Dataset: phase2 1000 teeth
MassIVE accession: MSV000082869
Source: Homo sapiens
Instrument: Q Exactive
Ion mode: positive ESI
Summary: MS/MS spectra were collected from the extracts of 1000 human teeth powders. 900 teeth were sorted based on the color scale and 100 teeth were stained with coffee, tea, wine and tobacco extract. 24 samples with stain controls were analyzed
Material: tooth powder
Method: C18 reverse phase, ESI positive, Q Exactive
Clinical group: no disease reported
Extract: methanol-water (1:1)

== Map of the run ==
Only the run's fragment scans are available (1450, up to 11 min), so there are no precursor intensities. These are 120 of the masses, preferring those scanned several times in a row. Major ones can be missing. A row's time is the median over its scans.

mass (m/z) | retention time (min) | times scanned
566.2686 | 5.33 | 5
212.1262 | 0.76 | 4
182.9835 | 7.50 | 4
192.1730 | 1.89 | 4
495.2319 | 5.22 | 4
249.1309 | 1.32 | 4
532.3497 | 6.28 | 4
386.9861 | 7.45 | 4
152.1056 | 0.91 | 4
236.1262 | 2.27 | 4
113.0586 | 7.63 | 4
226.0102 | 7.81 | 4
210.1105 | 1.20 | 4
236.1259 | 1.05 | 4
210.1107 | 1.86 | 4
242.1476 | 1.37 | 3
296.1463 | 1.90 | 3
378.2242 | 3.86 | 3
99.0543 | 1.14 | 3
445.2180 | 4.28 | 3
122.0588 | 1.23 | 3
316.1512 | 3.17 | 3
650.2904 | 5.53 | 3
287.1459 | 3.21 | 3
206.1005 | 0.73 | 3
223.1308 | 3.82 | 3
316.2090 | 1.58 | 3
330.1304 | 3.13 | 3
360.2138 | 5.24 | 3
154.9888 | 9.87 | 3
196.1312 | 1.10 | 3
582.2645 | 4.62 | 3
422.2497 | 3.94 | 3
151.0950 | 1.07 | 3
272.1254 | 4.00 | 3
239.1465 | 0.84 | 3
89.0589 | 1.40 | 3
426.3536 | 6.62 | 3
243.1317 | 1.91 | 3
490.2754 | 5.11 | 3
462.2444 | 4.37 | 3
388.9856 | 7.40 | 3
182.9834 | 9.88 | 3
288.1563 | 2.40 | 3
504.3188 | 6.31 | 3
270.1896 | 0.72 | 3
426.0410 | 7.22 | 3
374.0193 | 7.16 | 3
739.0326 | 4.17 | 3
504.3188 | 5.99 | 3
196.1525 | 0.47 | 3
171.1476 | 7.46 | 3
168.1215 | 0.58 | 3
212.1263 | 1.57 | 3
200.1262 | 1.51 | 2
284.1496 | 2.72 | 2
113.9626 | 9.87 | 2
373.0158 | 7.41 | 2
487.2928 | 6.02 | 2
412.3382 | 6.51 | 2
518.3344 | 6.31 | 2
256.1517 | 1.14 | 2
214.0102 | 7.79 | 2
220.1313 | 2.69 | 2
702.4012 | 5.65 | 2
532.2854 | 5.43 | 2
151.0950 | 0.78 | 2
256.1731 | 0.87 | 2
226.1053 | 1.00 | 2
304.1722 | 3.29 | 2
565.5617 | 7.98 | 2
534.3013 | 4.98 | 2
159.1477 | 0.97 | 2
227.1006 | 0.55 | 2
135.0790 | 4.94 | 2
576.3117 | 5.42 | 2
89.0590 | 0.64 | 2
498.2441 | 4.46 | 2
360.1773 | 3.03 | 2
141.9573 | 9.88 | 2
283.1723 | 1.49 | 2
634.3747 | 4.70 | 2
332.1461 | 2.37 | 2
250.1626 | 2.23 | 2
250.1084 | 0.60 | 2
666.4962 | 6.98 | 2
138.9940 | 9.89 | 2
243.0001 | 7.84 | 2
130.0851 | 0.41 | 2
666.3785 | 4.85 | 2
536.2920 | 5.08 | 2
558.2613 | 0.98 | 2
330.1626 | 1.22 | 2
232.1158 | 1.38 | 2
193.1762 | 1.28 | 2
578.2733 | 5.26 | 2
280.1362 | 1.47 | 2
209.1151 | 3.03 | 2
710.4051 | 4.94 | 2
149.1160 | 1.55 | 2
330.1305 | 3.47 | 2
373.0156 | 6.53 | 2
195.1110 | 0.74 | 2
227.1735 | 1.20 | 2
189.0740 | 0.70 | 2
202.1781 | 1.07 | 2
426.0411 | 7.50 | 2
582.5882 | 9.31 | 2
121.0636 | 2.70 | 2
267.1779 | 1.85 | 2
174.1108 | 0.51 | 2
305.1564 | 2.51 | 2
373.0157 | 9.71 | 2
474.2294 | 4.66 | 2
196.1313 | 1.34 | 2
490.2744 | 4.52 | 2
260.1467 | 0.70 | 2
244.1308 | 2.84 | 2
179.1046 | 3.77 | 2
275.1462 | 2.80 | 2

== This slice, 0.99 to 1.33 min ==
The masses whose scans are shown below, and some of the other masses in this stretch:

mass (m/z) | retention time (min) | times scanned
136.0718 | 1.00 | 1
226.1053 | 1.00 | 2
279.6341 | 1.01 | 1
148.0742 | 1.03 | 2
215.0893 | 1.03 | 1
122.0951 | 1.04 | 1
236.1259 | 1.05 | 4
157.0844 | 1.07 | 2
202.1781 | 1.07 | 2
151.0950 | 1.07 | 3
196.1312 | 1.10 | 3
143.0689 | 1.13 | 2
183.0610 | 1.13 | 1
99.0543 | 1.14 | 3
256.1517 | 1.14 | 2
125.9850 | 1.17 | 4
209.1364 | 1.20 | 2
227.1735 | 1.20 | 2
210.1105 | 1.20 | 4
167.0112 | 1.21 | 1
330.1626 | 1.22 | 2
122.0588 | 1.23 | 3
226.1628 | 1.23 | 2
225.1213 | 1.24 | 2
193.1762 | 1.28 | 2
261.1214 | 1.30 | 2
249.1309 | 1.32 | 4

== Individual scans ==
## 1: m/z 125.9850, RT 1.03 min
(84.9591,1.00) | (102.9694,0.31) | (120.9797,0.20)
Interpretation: Likely calcium adduct ion: CaC3H4NO2+. Confidence 0.65.

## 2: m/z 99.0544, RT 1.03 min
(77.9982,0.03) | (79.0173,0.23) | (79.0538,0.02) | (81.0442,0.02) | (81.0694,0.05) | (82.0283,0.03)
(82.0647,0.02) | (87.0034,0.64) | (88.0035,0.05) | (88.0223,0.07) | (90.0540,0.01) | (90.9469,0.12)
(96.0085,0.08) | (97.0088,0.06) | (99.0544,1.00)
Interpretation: Ion formula C4H7N2O+; adduct and structure open. A better scan would help confirm this.

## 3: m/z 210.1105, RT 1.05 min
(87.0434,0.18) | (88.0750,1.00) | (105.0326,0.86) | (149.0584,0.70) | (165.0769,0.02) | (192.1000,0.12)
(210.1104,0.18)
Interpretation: [M+H]+ of C11H15NO3; best candidate, uncertain: N,N-bis(2-hydroxyethyl)benzamide, O=C(c1ccccc1)N(CCO)CCO. Confidence 0.59. Class: Benzene and substituted derivatives.
Structure candidates for C11H15NO3 [M+H]+, most likely first: N,N-bis(2-hydroxyethyl)benzamide, O=C(c1ccccc1)N(CCO)CCO, p=59%; something else, p=41%
Assigned peaks: m/z 87.0434 C4H7O2+; m/z 88.0750 C4H10NO+; m/z 105.0326 C7H5O+; m/z 149.0584 C9H9O2+ (loss of C2H7NO); m/z 192.1000 C11H14NO2+ (loss of H2O); m/z 210.1104 C11H16NO3+ (precursor)

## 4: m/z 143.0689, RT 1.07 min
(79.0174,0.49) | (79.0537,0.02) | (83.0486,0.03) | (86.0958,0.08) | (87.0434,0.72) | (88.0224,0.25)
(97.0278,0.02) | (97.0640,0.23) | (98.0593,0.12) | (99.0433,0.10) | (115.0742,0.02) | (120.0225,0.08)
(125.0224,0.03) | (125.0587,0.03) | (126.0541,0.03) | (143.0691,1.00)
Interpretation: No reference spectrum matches. Formula: undetermined. Neutral losses: CH2O2 to 97.0640. Low-mass fragments fit 99.0433 C5H7O2+, 98.0593 C5H8NO+, 97.0640 C6H9O+, 87.0434 C4H7O2+.

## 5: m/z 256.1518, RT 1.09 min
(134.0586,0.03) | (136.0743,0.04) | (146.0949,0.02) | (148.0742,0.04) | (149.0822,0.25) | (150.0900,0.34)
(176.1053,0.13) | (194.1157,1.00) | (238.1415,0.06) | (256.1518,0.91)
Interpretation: Ion C13H22NO4+, likely [M+H]+ of C13H21NO4; structure open. Confidence 1.00.
Assigned peaks: m/z 136.0743 C8H10NO+; m/z 149.0822 C9H11NO+•; m/z 150.0900 C9H12NO+; m/z 176.1053 C11H14NO+; m/z 194.1157 C11H16NO2+ (loss of C2H6O2); m/z 238.1415 C13H20NO3+ (loss of H2O); m/z 256.1518 C13H22NO4+ (precursor)

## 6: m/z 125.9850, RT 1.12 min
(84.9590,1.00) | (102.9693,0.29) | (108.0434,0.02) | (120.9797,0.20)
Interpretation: Likely calcium adduct ion: CaC3H4NO2+. Confidence 0.65.

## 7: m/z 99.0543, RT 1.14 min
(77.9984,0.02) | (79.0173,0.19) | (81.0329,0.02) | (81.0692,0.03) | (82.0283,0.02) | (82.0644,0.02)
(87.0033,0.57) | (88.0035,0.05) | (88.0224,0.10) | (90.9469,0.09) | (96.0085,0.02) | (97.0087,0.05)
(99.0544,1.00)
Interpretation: Ion formula C4H7N2O+; adduct and structure open. A better scan would help confirm this.

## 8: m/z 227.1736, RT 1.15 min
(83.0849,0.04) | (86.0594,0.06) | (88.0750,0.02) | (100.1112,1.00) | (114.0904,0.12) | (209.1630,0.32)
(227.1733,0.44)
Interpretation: Ion formula C12H23N2O2+; adduct and structure open. Confidence 1.00.
Assigned peaks: m/z 83.0849 C6H11+; m/z 86.0594 C4H8NO+; m/z 100.1112 C6H14N+; m/z 114.0904 C6H12NO+; m/z 209.1630 C12H21N2O+ (loss of H2O); m/z 227.1733 C12H23N2O2+ (precursor)

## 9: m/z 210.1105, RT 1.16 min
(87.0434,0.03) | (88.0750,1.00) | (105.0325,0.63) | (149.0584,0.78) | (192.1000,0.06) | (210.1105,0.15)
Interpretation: [M+H]+ of C11H15NO3; best candidate, uncertain: N,N-bis(2-hydroxyethyl)benzamide, O=C(c1ccccc1)N(CCO)CCO. Confidence 0.60. Class: Benzene and substituted derivatives.
Structure candidates for C11H15NO3 [M+H]+, most likely first: N,N-bis(2-hydroxyethyl)benzamide, O=C(c1ccccc1)N(CCO)CCO, p=60%; something else, p=40%
Assigned peaks: m/z 88.0750 C4H10NO+; m/z 105.0325 C7H5O+; m/z 149.0584 C9H9O2+ (loss of C2H7NO); m/z 192.1000 C11H14NO2+ (loss of H2O); m/z 210.1105 C11H16NO3+ (precursor)

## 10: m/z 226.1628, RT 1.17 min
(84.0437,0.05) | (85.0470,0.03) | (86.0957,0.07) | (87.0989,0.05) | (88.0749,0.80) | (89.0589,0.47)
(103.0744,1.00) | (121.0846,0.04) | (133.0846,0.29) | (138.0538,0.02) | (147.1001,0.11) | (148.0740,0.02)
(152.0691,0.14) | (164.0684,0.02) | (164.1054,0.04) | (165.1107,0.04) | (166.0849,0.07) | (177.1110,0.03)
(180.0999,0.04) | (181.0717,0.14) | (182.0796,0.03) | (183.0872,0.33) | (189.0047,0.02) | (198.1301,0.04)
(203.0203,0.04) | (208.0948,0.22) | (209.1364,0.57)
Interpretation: Ion formula C9H24NO5+; adduct and structure open. Confidence 1.00. Class: Organooxygen compounds.
Assigned peaks: m/z 89.0589 C4H9O2+; m/z 103.0744 C5H11O2+; m/z 133.0846 C6H13O3+; m/z 147.1001 C7H15O3+; m/z 165.1107 C7H17O4+ (loss of C2H7NO); m/z 209.1364 C9H21O5+ (loss of NH3)

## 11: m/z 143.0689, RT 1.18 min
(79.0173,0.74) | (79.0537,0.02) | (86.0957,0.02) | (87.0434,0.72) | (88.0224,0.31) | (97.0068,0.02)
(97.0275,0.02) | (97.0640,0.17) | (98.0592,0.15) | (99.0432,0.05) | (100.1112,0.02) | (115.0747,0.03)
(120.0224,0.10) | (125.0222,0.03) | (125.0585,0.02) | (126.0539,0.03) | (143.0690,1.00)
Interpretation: Ion C7H11O3+, likely [M+H]+ of C7H10O3; structure open. Confidence 0.71.
Structure candidates for C7H10O3 [M+H]+, most likely first: Glycidyl methacrylate, C=C(C)C(=O)OCC1CO1, p=25%; C#CCOC(=O)CC(C)O (in silico), p=13%; something else, p=62%
Assigned peaks: m/z 79.0173 C5H3O+; m/z 87.0434 C4H7O2+ (loss of C3H4O); m/z 97.0640 C6H9O+ (loss of CH2O2); m/z 99.0432 C5H7O2+ (loss of C2H4O); m/z 115.0747 C6H11O2+ (loss of CO); m/z 143.0690 C7H11O3+ (precursor)

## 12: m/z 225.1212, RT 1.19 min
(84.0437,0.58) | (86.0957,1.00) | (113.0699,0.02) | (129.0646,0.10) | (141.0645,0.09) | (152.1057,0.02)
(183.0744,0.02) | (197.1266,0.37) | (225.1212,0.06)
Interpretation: Ion formula C11H17N2O3+; adduct and structure open. Confidence 1.00. Class: Carboxylic acids and derivatives.
Structure candidates, most likely first: Pyroglutamylleucine, CC(C)CC(NC(=O)C1CCC(=O)N1)C(=O)O as [M+H-H2O]+, p=14%; CC(C)CC1NC(=O)C(CCC(=O)O)NC1=O as [M+H-H2O]+, p=13%; CC(C)CC1NC(=O)C2CC(=O)CN2C1=O as [M+H]+ (in silico), p=3%; something else, p=70%
Assigned peaks: m/z 84.0437 C4H6NO+; m/z 86.0957 C5H12N+; m/z 129.0646 C5H9N2O2+ (loss of C6H8O); m/z 141.0645 C6H9N2O2+ (loss of C5H8O); m/z 197.1266 C10H17N2O2+ (loss of CO); m/z 225.1212 C11H17N2O3+ (precursor)

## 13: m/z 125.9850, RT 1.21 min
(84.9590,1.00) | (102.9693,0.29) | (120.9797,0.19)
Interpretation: Likely calcium adduct ion: CaC3H4NO2+. Confidence 0.65.

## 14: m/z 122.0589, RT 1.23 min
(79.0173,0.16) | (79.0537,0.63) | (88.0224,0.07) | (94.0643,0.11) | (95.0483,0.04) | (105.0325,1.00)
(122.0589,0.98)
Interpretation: Ion formula C7H8NO+; adduct and structure open. Confidence 1.00. Class: Benzene and substituted derivatives.
Assigned peaks: m/z 79.0173 C5H3O+ (loss of C2H5N); m/z 79.0537 C6H7+ (loss of HNCO); m/z 94.0643 C6H8N+ (loss of CO); m/z 105.0325 C7H5O+ (loss of NH3); m/z 122.0589 C7H8NO+ (precursor)

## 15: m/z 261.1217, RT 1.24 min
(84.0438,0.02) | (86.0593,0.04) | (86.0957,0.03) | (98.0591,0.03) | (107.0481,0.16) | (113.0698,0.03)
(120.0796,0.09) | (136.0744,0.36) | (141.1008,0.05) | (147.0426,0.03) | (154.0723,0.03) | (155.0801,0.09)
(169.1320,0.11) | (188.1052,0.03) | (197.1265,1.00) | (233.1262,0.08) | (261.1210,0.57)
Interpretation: Ion C14H17N2O3+, likely [M+H]+ of C14H16N2O3; structure open.

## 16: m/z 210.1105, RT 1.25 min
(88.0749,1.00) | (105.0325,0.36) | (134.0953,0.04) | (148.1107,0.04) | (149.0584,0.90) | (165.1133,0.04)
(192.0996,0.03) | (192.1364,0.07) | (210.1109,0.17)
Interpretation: [M+H]+ of C11H15NO3; best candidate, uncertain: N,N-bis(2-hydroxyethyl)benzamide, O=C(c1ccccc1)N(CCO)CCO. Confidence 0.59. Class: Benzene and substituted derivatives.
Structure candidates for C11H15NO3 [M+H]+, most likely first: N,N-bis(2-hydroxyethyl)benzamide, O=C(c1ccccc1)N(CCO)CCO, p=59%; something else, p=41%
Assigned peaks: m/z 88.0749 C4H10NO+; m/z 105.0325 C7H5O+; m/z 134.0953 C9H12N+ (loss of C2H4O3); m/z 148.1107 C10H14N+ (loss of CH2O3); m/z 149.0584 C9H9O2+ (loss of C2H7NO); m/z 210.1109 C11H16NO3+ (precursor)

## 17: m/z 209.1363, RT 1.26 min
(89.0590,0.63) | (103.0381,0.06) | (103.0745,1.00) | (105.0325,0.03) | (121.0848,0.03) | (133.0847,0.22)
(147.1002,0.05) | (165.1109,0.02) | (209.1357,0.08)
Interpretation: Ion formula C9H21O5+; adduct and structure open. Confidence 1.00. Class: Organooxygen compounds.
Assigned peaks: m/z 89.0590 C4H9O2+; m/z 103.0381 C4H7O3+; m/z 103.0745 C5H11O2+; m/z 133.0847 C6H13O3+ (loss of C3H8O2); m/z 147.1002 C7H15O3+ (loss of C2H6O2); m/z 209.1357 C9H21O5+ (precursor)

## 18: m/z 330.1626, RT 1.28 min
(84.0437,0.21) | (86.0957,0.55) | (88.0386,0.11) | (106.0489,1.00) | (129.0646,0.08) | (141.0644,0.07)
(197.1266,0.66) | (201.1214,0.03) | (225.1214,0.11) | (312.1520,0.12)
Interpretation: Ion formula C14H24N3O6+; adduct and structure open. Confidence 1.00. Class: Carboxylic acids and derivatives.
Structure candidates, most likely first: Glu-Leu-Ser, CC(C)CC(NC(=O)C(N)CCC(=O)O)C(=O)NC(CO)C(=O)O as [M+H-H2O]+, p=12%; CC(C)CC(NC(=O)C1CCC(=O)N1)C(=O)NC(CO)C(=O)O as [M+H]+ (in silico), p=7%; Glu-Ile-Ser, CCC(C)C(NC(=O)C(N)CCC(=O)O)C(=O)NC(CO)C(=O)O as [M+H-H2O]+, p=4%; something else, p=77%
Assigned peaks: m/z 84.0437 C4H6NO+; m/z 86.0957 C5H12N+; m/z 88.0386 C3H6NO2+; m/z 106.0489 C3H8NO3+; m/z 129.0646 C5H9N2O2+; m/z 141.0644 C6H9N2O2+; m/z 197.1266 C10H17N2O2+; m/z 225.1214 C11H17N2O3+; m/z 312.1520 C14H22N3O5+ (loss of H2O)

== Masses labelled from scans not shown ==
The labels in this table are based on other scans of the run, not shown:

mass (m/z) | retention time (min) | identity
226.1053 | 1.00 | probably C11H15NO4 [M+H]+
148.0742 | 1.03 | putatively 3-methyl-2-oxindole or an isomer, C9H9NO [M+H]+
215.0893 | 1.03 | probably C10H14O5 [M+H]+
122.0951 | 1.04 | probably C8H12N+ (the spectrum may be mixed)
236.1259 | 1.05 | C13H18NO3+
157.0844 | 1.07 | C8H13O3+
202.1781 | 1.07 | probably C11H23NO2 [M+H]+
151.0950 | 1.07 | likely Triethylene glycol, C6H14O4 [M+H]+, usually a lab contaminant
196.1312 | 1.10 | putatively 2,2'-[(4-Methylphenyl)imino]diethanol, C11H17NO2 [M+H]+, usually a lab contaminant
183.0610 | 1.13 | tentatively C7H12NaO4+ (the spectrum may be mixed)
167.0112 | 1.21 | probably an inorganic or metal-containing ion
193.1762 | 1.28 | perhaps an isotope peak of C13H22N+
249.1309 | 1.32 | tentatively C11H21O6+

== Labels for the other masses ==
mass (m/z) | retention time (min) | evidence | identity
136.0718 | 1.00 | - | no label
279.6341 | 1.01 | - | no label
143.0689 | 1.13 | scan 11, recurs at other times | probably C7H10O3 [M+H]+ (perhaps background, or a peak's tail)
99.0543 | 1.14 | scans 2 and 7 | probably C4H7N2O+
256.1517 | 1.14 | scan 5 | probably C13H21NO4 [M+H]+
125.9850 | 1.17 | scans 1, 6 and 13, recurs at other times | probably a calcium adduct ion (perhaps background, or a peak's tail)
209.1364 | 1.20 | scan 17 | C9H21O5+
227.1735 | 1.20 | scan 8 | C12H23N2O2+
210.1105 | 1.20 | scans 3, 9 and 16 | tentatively N,N-bis(2-hydroxyethyl)benzamide, C11H15NO3 [M+H]+, usually a lab contaminant
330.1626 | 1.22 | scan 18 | C14H24N3O6+
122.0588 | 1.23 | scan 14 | C7H8NO+
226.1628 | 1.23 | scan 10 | C9H24NO5+
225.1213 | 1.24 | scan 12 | C11H17N2O3+
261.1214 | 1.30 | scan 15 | probably C14H16N2O3 [M+H]+